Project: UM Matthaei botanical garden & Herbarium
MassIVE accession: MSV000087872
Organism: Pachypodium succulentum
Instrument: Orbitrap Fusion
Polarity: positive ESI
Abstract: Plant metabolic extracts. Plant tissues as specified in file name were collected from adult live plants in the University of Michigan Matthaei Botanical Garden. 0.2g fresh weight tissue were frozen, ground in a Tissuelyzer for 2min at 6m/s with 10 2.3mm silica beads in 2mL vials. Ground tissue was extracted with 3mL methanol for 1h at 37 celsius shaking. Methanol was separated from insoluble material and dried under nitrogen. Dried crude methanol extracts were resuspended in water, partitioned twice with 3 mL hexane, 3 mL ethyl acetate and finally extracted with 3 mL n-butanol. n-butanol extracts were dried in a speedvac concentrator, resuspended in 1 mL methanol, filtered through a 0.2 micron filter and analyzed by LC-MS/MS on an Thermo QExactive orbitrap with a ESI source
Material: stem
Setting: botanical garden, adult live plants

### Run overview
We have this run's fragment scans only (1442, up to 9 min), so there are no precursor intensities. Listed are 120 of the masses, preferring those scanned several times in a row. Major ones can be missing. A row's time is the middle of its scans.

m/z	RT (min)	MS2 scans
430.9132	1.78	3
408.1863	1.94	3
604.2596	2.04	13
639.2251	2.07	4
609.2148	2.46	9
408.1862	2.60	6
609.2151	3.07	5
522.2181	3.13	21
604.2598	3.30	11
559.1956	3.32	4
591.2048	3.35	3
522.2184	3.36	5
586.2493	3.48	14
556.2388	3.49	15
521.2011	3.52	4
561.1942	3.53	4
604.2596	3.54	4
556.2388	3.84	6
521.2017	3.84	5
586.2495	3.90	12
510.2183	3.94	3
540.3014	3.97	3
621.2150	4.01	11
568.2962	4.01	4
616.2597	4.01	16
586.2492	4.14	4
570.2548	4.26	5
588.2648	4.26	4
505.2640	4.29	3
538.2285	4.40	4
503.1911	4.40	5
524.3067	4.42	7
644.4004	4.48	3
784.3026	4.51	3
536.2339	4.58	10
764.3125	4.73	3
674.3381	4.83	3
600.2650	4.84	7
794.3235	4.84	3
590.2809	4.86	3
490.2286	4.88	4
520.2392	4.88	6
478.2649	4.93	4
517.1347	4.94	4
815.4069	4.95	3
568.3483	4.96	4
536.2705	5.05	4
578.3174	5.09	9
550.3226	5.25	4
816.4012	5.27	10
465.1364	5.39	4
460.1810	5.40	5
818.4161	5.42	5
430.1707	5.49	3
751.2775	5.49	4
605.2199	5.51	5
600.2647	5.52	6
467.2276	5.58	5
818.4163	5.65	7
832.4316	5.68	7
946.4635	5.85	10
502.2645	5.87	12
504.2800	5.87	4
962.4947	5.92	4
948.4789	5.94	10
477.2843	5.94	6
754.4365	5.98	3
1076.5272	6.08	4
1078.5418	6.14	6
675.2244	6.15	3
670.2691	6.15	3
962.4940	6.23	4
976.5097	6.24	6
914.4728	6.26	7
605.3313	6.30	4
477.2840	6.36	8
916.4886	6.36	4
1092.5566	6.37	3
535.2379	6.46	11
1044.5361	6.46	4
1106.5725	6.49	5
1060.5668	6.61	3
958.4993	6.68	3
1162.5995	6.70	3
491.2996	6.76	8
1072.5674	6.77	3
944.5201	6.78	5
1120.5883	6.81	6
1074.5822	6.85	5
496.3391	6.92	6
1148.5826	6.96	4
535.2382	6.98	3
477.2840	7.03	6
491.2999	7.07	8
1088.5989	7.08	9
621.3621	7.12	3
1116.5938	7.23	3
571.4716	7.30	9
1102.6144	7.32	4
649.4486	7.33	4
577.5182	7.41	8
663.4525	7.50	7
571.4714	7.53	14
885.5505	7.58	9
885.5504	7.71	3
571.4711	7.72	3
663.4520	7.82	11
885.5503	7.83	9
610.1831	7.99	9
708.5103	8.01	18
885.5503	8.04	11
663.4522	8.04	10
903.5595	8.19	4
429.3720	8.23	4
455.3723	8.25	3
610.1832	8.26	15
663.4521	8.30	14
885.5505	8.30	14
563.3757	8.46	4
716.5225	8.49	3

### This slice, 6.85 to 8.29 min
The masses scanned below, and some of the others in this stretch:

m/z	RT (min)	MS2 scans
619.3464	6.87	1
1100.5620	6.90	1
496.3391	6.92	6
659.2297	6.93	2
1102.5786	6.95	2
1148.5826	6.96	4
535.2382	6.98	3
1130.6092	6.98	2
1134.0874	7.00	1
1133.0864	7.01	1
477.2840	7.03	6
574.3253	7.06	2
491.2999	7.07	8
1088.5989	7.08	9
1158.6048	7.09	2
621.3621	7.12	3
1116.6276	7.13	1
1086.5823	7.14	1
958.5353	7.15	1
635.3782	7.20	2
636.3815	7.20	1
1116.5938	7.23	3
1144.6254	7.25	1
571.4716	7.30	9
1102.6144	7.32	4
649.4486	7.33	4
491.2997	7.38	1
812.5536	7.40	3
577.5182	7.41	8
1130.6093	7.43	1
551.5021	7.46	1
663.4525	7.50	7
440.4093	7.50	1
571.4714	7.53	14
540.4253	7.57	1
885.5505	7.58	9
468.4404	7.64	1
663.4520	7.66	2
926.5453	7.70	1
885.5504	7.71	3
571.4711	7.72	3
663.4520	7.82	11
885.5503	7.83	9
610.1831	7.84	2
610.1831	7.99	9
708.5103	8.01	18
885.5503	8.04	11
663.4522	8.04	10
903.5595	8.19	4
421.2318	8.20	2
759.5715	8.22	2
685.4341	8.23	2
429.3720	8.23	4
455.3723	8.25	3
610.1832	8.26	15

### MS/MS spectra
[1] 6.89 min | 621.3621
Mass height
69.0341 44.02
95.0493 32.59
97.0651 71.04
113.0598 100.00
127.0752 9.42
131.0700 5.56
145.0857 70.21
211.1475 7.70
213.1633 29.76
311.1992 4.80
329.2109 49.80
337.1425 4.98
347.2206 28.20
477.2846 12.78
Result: Composition C34H53O10+; not identified further. Class: Steroids and steroid derivatives.
Peak formulas, by exact mass:
  m/z 477.2846 C27H41O7+
  m/z 347.2206 C21H31O4+
  m/z 337.1425 C21H21O4+
  m/z 329.2109 C21H29O3+
  m/z 311.1992 C21H27O2+
  m/z 213.1633 C16H21+
  m/z 211.1475 C16H19+
  m/z 145.0857 C7H13O3+
  m/z 131.0700 C6H11O3+
  m/z 127.0752 C7H11O2+
  m/z 113.0598 C6H9O2+
  m/z 97.0651 C6H9O+
  m/z 95.0493 C6H7O+
  m/z 69.0341 C4H5O+
Ranked candidates for C34H52O10 [M+H]+:
  COC1CC(OC2C(O)CC(OC3CCC4(C)C(=CCC5C4CCC46C(=O)OC(C)C4CCC56O)C3)OC2C)OC(C)C1O (0.12)
  something else (0.88)

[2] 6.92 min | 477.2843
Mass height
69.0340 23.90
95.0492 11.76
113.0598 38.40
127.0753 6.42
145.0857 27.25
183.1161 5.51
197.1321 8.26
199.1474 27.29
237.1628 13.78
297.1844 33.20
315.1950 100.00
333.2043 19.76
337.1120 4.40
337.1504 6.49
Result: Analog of Periplocymarin (COC1CC(OC2CCC3(C)C4CCC5(C)C(C6=CC(=O)OC6)CCC5(O)C4CCC3(O)C2)OC(C)C1O); mass difference -58.0419, -C3H6O. Ion C27H41O7+, neutral C27H40O7. Treat the relationship as a lead only.
Peak formulas, by exact mass:
  m/z 333.2043 C20H29O4+
  m/z 315.1950 C20H27O3+
  m/z 297.1844 C20H25O2+
  m/z 145.0857 C7H13O3+
  m/z 113.0598 C6H9O2+
  m/z 95.0492 C6H7O+
  m/z 69.0340 C4H5O+

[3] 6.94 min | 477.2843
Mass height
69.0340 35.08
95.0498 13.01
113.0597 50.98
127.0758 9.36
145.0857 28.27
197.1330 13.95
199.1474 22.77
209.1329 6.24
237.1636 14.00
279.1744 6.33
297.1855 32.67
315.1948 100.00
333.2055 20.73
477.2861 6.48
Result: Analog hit: Periplocymarin | COC1CC(OC2CCC3(C)C4CCC5(C)C(C6=CC(=O)OC6)CCC5(O)C4CCC3(O)C2)OC(C)C1O | [M+H]+ | delta -58.0419 | -C3H6O. Likely C27H40O7, observed as [M+H]+. Treat the relationship as a lead only.
Peak formulas, by exact mass:
  m/z 477.2861 precursor
  m/z 333.2055 C20H29O4+
  m/z 315.1948 C20H27O3+
  m/z 297.1855 C20H25O2+
  m/z 145.0857 C7H13O3+
  m/z 113.0597 C6H9O2+
  m/z 95.0498 C6H7O+
  m/z 69.0340 C4H5O+

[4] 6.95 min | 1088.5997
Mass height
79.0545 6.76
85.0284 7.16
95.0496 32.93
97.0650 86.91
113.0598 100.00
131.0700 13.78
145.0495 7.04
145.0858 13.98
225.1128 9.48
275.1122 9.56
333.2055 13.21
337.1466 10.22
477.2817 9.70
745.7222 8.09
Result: Ion C54H90NO21+, likely [M+NH4]+ of C54H86O21; structure open. Class: Organooxygen compounds.
Peak formulas, by exact mass:
  m/z 337.1466 C24H19NO+•
  m/z 333.2055 C20H29O4+
  m/z 275.1122 C12H19O7+
  m/z 225.1128 C12H17O4+
  m/z 145.0858 C7H13O3+
  m/z 131.0700 C6H11O3+
  m/z 113.0598 C6H9O2+
  m/z 97.0650 C6H9O+
  m/z 95.0496 C6H7O+
  m/z 85.0284 C4H5O2+
  m/z 79.0545 C6H7+

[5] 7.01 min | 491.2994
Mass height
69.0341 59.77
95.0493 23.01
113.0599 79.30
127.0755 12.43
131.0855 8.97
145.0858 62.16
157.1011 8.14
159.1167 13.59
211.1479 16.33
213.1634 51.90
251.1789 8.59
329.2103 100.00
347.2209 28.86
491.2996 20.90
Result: Composition C28H43O7+; not identified further.
Peak formulas, by exact mass:
  m/z 491.2996 precursor
  m/z 347.2209 C21H31O4+
  m/z 329.2103 C21H29O3+
  m/z 251.1789 C19H23+
  m/z 213.1634 C16H21+
  m/z 211.1479 C16H19+
  m/z 159.1167 C12H15+
  m/z 157.1011 C12H13+
  m/z 145.0858 C7H13O3+
  m/z 131.0855 C10H11+
  m/z 127.0755 C7H11O2+
  m/z 113.0599 C6H9O2+
  m/z 95.0493 C6H7O+
  m/z 69.0341 C4H5O+
Ranked candidates for C28H42O7 [M+H]+:
  COC1CC(OC2CCC3(C)C(=CCC4C3CCC3(C)C5C6COC43OC5CO6)C2)OC(C)C1O (0.18)
  something else (0.82)

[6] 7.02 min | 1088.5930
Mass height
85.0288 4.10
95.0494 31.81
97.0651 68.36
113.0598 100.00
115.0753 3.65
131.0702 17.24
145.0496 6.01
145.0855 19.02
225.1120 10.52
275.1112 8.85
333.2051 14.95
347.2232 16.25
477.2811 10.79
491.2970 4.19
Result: Ion C54H90NO21+, likely [M+NH4]+ of C54H86O21; structure open. Class: Organooxygen compounds.
Peak formulas, by exact mass:
  m/z 347.2232 C24H29NO+•
  m/z 333.2051 C20H29O4+
  m/z 275.1112 C12H19O7+
  m/z 225.1120 C12H17O4+
  m/z 145.0855 C7H13O3+
  m/z 131.0702 C6H11O3+
  m/z 113.0598 C6H9O2+
  m/z 97.0651 C6H9O+
  m/z 95.0494 C6H7O+
  m/z 85.0288 C4H5O2+

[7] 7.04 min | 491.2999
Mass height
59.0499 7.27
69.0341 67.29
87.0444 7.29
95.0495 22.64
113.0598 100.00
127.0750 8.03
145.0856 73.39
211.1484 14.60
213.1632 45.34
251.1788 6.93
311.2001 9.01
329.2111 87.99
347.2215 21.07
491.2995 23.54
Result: Composition C28H43O7+; not identified further.
Peak formulas, by exact mass:
  m/z 491.2995 precursor
  m/z 347.2215 C21H31O4+
  m/z 329.2111 C21H29O3+
  m/z 311.2001 C21H27O2+
  m/z 251.1788 C19H23+
  m/z 213.1632 C16H21+
  m/z 211.1484 C16H19+
  m/z 145.0856 C7H13O3+
  m/z 127.0750 C7H11O2+
  m/z 113.0598 C6H9O2+
  m/z 95.0495 C6H7O+
  m/z 87.0444 C4H7O2+
  m/z 69.0341 C4H5O+
  m/z 59.0499 C3H7O+

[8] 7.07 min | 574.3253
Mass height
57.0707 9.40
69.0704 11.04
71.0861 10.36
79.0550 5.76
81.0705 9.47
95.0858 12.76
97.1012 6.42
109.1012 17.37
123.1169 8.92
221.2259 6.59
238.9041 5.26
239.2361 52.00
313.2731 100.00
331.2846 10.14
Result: A weak lead: SQMG 16:0, C25H48O11S, [M+NH4]+.
Peak formulas, by exact mass:
  m/z 331.2846 C19H39O4+
  m/z 313.2731 C19H37O3+
  m/z 239.2361 C16H31O+
  m/z 221.2259 C16H29+
  m/z 123.1169 C9H15+
  m/z 109.1012 C8H13+
  m/z 97.1012 C7H13+
  m/z 95.0858 C7H11+
  m/z 81.0705 C6H9+
  m/z 79.0550 C6H7+
  m/z 71.0861 C5H11+
  m/z 69.0704 C5H9+
  m/z 57.0707 C4H9+

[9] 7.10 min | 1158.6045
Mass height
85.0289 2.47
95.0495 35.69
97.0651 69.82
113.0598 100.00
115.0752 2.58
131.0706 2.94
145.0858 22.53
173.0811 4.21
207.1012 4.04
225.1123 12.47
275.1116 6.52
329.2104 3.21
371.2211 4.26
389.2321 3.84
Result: Ion C57H92NO23+, likely [M+NH4]+ of C57H88O23; structure open. Class: Steroids and steroid derivatives.
Peak formulas, by exact mass:
  m/z 371.2211 C23H31O4+
  m/z 275.1116 C12H19O7+
  m/z 225.1123 C12H17O4+
  m/z 207.1012 C12H15O3+
  m/z 173.0811 C8H13O4+
  m/z 145.0858 C7H13O3+
  m/z 113.0598 C6H9O2+
  m/z 97.0651 C6H9O+
  m/z 95.0495 C6H7O+

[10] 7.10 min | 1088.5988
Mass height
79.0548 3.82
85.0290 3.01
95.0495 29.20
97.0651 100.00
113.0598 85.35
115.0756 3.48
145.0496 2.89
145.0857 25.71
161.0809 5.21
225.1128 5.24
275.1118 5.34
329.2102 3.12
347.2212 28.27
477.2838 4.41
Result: Ion C54H90NO21+, likely [M+NH4]+ of C54H86O21; structure open. Class: Organooxygen compounds.
Peak formulas, by exact mass:
  m/z 477.2838 C27H41O7+
  m/z 347.2212 C21H31O4+
  m/z 275.1118 C12H19O7+
  m/z 225.1128 C12H17O4+
  m/z 161.0809 C7H13O4+
  m/z 145.0857 C7H13O3+
  m/z 113.0598 C6H9O2+
  m/z 97.0651 C6H9O+
  m/z 95.0495 C6H7O+

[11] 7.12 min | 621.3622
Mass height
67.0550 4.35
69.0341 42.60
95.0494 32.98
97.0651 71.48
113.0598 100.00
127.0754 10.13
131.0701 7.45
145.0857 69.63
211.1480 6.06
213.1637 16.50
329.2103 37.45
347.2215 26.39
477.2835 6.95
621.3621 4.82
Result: Composition C34H53O10+; not identified further. Class: Steroids and steroid derivatives.
Peak formulas, by exact mass:
  m/z 621.3621 precursor
  m/z 477.2835 C27H41O7+
  m/z 347.2215 C21H31O4+
  m/z 329.2103 C21H29O3+
  m/z 213.1637 C16H21+
  m/z 211.1480 C16H19+
  m/z 145.0857 C7H13O3+
  m/z 131.0701 C6H11O3+
  m/z 127.0754 C7H11O2+
  m/z 113.0598 C6H9O2+
  m/z 97.0651 C6H9O+
  m/z 95.0494 C6H7O+
  m/z 69.0341 C4H5O+
  m/z 67.0550 C5H7+
Ranked candidates for C34H52O10 [M+H]+:
  COC1CC(OC2C(O)CC(OC3CCC4(C)C(=CCC5C4CCC46C(=O)OC(C)C4CCC56O)C3)OC2C)OC(C)C1O (0.12)
  something else (0.88)

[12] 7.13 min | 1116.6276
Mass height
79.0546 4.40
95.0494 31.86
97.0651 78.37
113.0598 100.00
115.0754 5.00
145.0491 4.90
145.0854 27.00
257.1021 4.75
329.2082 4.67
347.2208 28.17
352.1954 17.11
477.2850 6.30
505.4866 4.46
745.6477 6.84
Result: Ion C56H94NO21+, likely [M+NH4]+ of C56H90O21; structure open. Class: Steroids and steroid derivatives.
Peak formulas, by exact mass:
  m/z 745.6477 C51H85O3+
  m/z 477.2850 C27H41O7+
  m/z 352.1954 C15H30NO8+
  m/z 347.2208 C21H31O4+
  m/z 257.1021 C12H17O6+
  m/z 145.0854 C7H13O3+
  m/z 115.0754 C6H11O2+
  m/z 113.0598 C6H9O2+
  m/z 97.0651 C6H9O+
  m/z 95.0494 C6H7O+
  m/z 79.0546 C6H7+
Ranked candidates for C56H90O21 [M+NH4]+:
  CCC1C(OC(C)=O)C(=O)C2C3CC=C4CC(OC5CC(OC)C(OC6CC(OC)C(OC7CC(O)C(OC8CC(OC)C(OC9OC(CO)C(O)C(O)C9O)C(C)O8)C(C)O7)C(C)O6)C(C)O5)CCC4(C)C3CCC12C (0.07)
  COC1CC(OC2C(O)CC(OC3CCC4(C)C(CCC5C4CCC4(C)C(C6=CC(=O)OC6)CCC54O)C3)OC2C)OC(C)C1OC1CC(OC)C(OC2CC(OC)C(OC3OC(CO)C(O)C(O)C3O)C(C)O2)C(C)O1 (in silico) (0.06)
  something else (0.87)

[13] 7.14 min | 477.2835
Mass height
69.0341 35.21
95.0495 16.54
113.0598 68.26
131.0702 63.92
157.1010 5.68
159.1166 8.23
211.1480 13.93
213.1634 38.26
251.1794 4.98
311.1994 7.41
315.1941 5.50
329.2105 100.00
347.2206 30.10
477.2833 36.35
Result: Ion C27H41O7+, likely [M+H]+ of C27H40O7; structure open.
Peak formulas, by exact mass:
  m/z 477.2833 precursor
  m/z 347.2206 C21H31O4+
  m/z 329.2105 C21H29O3+
  m/z 315.1941 C20H27O3+
  m/z 311.1994 C21H27O2+
  m/z 251.1794 C19H23+
  m/z 213.1634 C16H21+
  m/z 211.1480 C16H19+
  m/z 159.1166 C12H15+
  m/z 157.1010 C12H13+
  m/z 131.0702 C6H11O3+
  m/z 113.0598 C6H9O2+
  m/z 95.0495 C6H7O+
  m/z 69.0341 C4H5O+

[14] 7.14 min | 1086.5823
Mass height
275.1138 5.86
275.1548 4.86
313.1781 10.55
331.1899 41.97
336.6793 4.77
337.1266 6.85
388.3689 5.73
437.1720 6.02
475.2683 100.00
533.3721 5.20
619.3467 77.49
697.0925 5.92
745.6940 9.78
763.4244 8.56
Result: Ion C54H88NO21+, likely [M+NH4]+ of C54H84O21; structure open. Class: Organooxygen compounds.
Peak formulas, by exact mass:
  m/z 763.4244 C41H63O13+
  m/z 619.3467 C34H51O10+
  m/z 475.2683 C27H39O7+
  m/z 337.1266 C17H21O7+
  m/z 331.1899 C20H27O4+
  m/z 313.1781 C20H25O3+
Ranked candidates for C54H84O21 [M+NH4]+:
  COC1CC(OC2CC3=CCC4C(=O)C(c5ccoc5C)CCC4C3(C)CC2O)OC(C)C1OC1CC(OC)C(OC2CC(OC)C(OC3CC(OC)C(OC4OC(CO)C(O)C(O)C4O)C(C)O3)C(C)O2)C(C)O1 (in silico) (0.16)
  something else (0.84)

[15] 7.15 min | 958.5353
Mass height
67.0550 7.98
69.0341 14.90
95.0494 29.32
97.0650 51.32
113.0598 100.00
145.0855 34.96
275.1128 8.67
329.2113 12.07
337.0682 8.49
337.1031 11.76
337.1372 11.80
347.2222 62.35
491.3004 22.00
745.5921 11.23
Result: Ion C48H80NO18+, likely [M+NH4]+ of C48H76O18; structure open.
Peak formulas, by exact mass:
  m/z 491.3004 C28H43O7+
  m/z 347.2222 C21H31O4+
  m/z 329.2113 C21H29O3+
  m/z 275.1128 C12H19O7+
  m/z 145.0855 C7H13O3+
  m/z 113.0598 C6H9O2+
  m/z 97.0650 C6H9O+
  m/z 95.0494 C6H7O+
  m/z 69.0341 C4H5O+
  m/z 67.0550 C5H7+
Ranked candidates for C48H76O18 [M+NH4]+:
  COC1CC(OC2CCC3(C)C(=CCC4C3CCC3(C)C5C6COC5(C)OC43O6)C2)OC(C)C1OC1CC(OC)C(OC2CC(OC)C(OC3OC(CO)C(O)C(O)C3O)C(C)O2)C(C)O1 (in silico) (0.09)
  COC1CC(OC2CCC3(C)C(=CCC45OC(C)C6CCC(=O)C6(C)C(CC43)O5)C2)OC(C)C1OC1CC(OC)C(OC2CC(OC)C(OC3OC(CO)C(O)C(O)C3O)C(C)O2)C(C)O1 (in silico) (0.07)
  something else (0.84)

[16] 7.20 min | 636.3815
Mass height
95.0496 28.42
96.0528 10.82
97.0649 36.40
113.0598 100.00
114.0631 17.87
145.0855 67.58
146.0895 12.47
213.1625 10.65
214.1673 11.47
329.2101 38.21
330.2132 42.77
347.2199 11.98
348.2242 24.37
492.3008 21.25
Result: Ion C35H55O10+, likely [M+H]+ of C35H54O10; structure open. What was isolated is the M+1 isotope of that ion.

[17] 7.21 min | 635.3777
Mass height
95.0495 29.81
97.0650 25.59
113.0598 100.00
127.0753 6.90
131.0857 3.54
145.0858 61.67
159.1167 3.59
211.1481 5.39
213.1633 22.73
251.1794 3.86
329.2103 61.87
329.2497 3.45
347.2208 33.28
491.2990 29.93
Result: [M+H]+ of C35H54O10; a weak lead is COC1CC(OC2C(C)OC(OC3CCC4(C)C(=CCC5C4CCC46C(=O)OC(C)C4CCC56O)C3)CC2OC)OC(C)C1O or something close to it. Class: Steroids and steroid derivatives.
Peak formulas, by exact mass:
  m/z 491.2990 C28H43O7+
  m/z 347.2208 C21H31O4+
  m/z 329.2103 C21H29O3+
  m/z 213.1633 C16H21+
  m/z 211.1481 C16H19+
  m/z 145.0858 C7H13O3+
  m/z 127.0753 C7H11O2+
  m/z 113.0598 C6H9O2+
  m/z 97.0650 C6H9O+
  m/z 95.0495 C6H7O+
Ranked candidates for C35H54O10 [M+H]+:
  COC1CC(OC2C(C)OC(OC3CCC4(C)C(=CCC5C4CCC46C(=O)OC(C)C4CCC56O)C3)CC2OC)OC(C)C1O (0.48)
  something else (0.52)

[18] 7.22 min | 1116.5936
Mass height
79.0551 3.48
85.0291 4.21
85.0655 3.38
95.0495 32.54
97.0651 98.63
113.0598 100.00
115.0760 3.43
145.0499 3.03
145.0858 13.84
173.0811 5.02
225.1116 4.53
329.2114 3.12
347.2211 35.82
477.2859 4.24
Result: Ion C55H90NO22+, likely [M+NH4]+ of C55H86O22; structure open.
Peak formulas, by exact mass:
  m/z 477.2859 C27H41O7+
  m/z 347.2211 C21H31O4+
  m/z 225.1116 C12H17O4+
  m/z 173.0811 C8H13O4+
  m/z 145.0858 C7H13O3+
  m/z 113.0598 C6H9O2+
  m/z 97.0651 C6H9O+
  m/z 95.0495 C6H7O+
  m/z 85.0291 C4H5O2+
Ranked candidates for C55H86O22 [M+NH4]+:
  COC1=C(OC2CC(OC)C(OC3CC(OC)C(OC4OC(C)C(OC5OC(CO)C(O)C(O)C5O)C(OC)C4O)C(C)O3)C(C)O2)C(C)OC(OC2CCC3(C)C(=CCC4C3CCC3(C)C5C6COC5(C)OC43O6)C2)C1 (0.10)
  something else (0.90)

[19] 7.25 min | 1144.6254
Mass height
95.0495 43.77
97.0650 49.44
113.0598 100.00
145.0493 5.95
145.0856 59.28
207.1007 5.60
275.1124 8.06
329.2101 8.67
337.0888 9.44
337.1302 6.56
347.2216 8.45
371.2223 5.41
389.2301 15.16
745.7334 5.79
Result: Small ions: 145.0856 C7H13O3+, 113.0598 C6H9O2+, 97.0650 C6H9O+, 95.0495 C6H7O+. Formula: undetermined. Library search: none.

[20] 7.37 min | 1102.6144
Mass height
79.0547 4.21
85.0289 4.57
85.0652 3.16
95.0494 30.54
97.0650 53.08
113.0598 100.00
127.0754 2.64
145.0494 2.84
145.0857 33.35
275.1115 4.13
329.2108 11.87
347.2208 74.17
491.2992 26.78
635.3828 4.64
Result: Ion C55H92NO21+, likely [M+NH4]+ of C55H88O21; structure open.
Peak formulas, by exact mass:
  m/z 635.3828 C28H59O15+
  m/z 491.2992 C28H43O7+
  m/z 347.2208 C21H31O4+
  m/z 329.2108 C21H29O3+
  m/z 275.1115 C12H19O7+
  m/z 145.0857 C7H13O3+
  m/z 113.0598 C6H9O2+
  m/z 97.0650 C6H9O+
  m/z 95.0494 C6H7O+
  m/z 85.0289 C4H5O2+
  m/z 79.0547 C6H7+
Ranked candidates for C55H88O21 [M+NH4]+:
  COC1CC(OC2CCC3(C)C(=CCC45OC(C)C6CCC(=O)C6(C)C(CC43)O5)C2)OC(C)C1OC1CC(OC)C(OC2CC(OC)C(OC3CC(OC)C(OC4OC(CO)C(O)C(O)C4O)C(C)O3)C(C)O2)C(C)O1 (0.13)
  something else (0.87)

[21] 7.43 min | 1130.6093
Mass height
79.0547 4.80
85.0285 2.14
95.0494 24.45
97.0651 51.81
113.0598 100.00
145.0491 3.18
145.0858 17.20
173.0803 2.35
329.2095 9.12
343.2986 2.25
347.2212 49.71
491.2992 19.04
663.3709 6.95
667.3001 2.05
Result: Ion C56H92NO22+, likely [M+NH4]+ of C56H88O22; structure open.
Peak formulas, by exact mass:
  m/z 663.3709 C36H55O11+
  m/z 491.2992 C28H43O7+
  m/z 347.2212 C21H31O4+
  m/z 329.2095 C21H29O3+
  m/z 145.0858 C7H13O3+
  m/z 113.0598 C6H9O2+
  m/z 97.0651 C6H9O+
  m/z 95.0494 C6H7O+
  m/z 79.0547 C6H7+
Ranked candidates for C56H88O22 [M+NH4]+:
  COC1CC(OC2C(C)OC(C3CCC4(COC(C)=O)C(=CCC5C4CCC4(C)C6C7COC6(C)OC54O7)C3)CC2OC)OC(C)C1OC1CC(O)C(OC2CC(OC)C(OC3OC(CO)C(O)C(O)C3O)C(C)O2)C(C)O1 (0.10)
  something else (0.90)

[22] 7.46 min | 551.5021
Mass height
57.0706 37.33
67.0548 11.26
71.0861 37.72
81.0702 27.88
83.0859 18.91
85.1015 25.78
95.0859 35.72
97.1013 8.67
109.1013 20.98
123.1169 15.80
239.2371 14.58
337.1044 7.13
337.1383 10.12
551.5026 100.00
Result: Tentative composition C35H67O4+.
Peak formulas, by exact mass:
  m/z 551.5026 precursor
  m/z 239.2371 C16H31O+
  m/z 123.1169 C9H15+
  m/z 109.1013 C8H13+
  m/z 97.1013 C7H13+
  m/z 95.0859 C7H11+
  m/z 85.1015 C6H13+
  m/z 83.0859 C6H11+
  m/z 81.0702 C6H9+
  m/z 71.0861 C5H11+
  m/z 67.0548 C5H7+
  m/z 57.0706 C4H9+

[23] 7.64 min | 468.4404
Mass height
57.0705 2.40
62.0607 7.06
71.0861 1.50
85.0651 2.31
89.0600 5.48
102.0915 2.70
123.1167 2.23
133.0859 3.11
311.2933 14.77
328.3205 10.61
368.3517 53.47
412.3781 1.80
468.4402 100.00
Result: Likely CCCCCCCCCCCCCCCCCC(=O)OCCN1C(C)(C)CC(O)CC1(C)C or a close isomer (C29H57NO3, [M+H]+).
Peak formulas, by exact mass:
  m/z 468.4402 precursor
  m/z 368.3517 C23H46NO2+
  m/z 328.3205 C20H42NO2+
  m/z 311.2933 C20H39O2+
  m/z 123.1167 C9H15+
  m/z 102.0915 C5H12NO+
  m/z 85.0651 C5H9O+
  m/z 62.0607 C2H8NO+
  m/z 57.0705 C4H9+

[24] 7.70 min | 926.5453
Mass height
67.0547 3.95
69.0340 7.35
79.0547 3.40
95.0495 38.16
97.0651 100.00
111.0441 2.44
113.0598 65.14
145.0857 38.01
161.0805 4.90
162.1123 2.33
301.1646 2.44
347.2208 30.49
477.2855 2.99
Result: Ion C48H80NO16+, likely [M+NH4]+ of C48H76O16; structure open. Class: Organooxygen compounds.
Peak formulas, by exact mass:
  m/z 347.2208 C21H31O4+
  m/z 161.0805 C7H13O4+
  m/z 145.0857 C7H13O3+
  m/z 113.0598 C6H9O2+
  m/z 97.0651 C6H9O+
  m/z 95.0495 C6H7O+
  m/z 69.0340 C4H5O+

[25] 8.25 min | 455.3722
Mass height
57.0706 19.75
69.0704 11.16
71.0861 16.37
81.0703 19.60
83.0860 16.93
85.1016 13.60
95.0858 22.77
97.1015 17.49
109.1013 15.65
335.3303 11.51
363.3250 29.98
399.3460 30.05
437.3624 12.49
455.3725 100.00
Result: Tentative composition C27H51O5+. A better scan would help confirm this.
Peak formulas, by exact mass:
  m/z 455.3725 precursor
  m/z 437.3624 C27H49O4+
  m/z 399.3460 C24H47O4+
  m/z 363.3250 C24H43O2+
  m/z 335.3303 C23H43O+
  m/z 109.1013 C8H13+
  m/z 97.1015 C7H13+
  m/z 95.0858 C7H11+
  m/z 85.1016 C6H13+
  m/z 83.0860 C6H11+
  m/z 81.0703 C6H9+
  m/z 71.0861 C5H11+
  m/z 69.0704 C5H9+
  m/z 57.0706 C4H9+

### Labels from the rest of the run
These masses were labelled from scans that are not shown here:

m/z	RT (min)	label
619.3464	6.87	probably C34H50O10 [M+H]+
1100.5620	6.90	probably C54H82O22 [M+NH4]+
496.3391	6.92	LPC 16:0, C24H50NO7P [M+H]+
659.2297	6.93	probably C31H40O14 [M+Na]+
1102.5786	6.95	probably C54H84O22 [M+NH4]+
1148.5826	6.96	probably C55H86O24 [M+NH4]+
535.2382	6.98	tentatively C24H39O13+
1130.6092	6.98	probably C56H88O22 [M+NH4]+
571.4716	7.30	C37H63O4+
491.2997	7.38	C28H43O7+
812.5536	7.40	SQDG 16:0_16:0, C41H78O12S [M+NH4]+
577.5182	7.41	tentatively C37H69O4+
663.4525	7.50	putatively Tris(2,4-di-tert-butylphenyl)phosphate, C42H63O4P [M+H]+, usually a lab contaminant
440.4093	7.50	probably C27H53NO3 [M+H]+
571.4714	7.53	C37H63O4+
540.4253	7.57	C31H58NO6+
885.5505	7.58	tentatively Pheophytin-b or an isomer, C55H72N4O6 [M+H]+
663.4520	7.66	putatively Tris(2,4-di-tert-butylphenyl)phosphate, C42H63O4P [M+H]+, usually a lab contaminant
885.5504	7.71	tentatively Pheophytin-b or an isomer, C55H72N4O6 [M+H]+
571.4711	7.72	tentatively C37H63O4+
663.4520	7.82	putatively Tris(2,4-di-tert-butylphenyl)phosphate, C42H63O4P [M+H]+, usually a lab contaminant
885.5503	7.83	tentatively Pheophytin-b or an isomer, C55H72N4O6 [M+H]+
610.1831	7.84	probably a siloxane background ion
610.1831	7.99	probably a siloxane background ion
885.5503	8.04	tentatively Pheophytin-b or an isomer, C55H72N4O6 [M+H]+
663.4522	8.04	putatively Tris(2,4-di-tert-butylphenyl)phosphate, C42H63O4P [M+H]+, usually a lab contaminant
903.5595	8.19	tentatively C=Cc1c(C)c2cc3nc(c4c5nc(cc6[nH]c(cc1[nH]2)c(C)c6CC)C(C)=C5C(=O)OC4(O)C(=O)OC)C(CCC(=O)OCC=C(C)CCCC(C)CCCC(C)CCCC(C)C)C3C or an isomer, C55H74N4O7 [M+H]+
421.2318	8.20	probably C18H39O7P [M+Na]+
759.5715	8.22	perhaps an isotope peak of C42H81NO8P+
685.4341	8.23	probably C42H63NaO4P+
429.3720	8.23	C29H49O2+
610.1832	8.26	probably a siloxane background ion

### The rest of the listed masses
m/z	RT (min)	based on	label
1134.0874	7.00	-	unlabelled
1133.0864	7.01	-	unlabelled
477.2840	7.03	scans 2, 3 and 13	probably C27H40O7 [M+H]+
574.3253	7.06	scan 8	tentatively SQMG 16:0, C25H48O11S [M+NH4]+
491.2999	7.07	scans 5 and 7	C28H43O7+
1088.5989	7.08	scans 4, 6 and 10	probably C54H86O21 [M+NH4]+
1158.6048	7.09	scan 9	probably C57H88O23 [M+NH4]+
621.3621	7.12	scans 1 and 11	C34H53O10+
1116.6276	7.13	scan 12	probably C56H90O21 [M+NH4]+
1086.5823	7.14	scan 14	probably C54H84O21 [M+NH4]+
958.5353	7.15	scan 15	probably C48H76O18 [M+NH4]+
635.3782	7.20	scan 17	tentatively COC1CC(OC2C(C)OC(OC3CCC4(C)C(=CCC5C4CCC46C(=O)OC(C)C4CCC56O)C3)CC2OC)OC(C)C1O or an isomer, C35H54O10 [M+H]+
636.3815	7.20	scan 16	perhaps an isotope peak of C35H55O10+
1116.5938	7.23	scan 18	probably C55H86O22 [M+NH4]+
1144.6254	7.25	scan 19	unlabelled
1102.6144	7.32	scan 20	probably C55H88O21 [M+NH4]+
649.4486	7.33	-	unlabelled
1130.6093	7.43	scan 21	probably C56H88O22 [M+NH4]+
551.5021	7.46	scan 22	tentatively C35H67O4+
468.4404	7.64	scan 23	likely CCCCCCCCCCCCCCCCCC(=O)OCCN1C(C)(C)CC(O)CC1(C)C or an isomer, C29H57NO3 [M+H]+, usually a lab contaminant
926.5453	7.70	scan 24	probably C48H76O16 [M+NH4]+
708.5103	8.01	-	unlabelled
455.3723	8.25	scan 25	tentatively C27H51O5+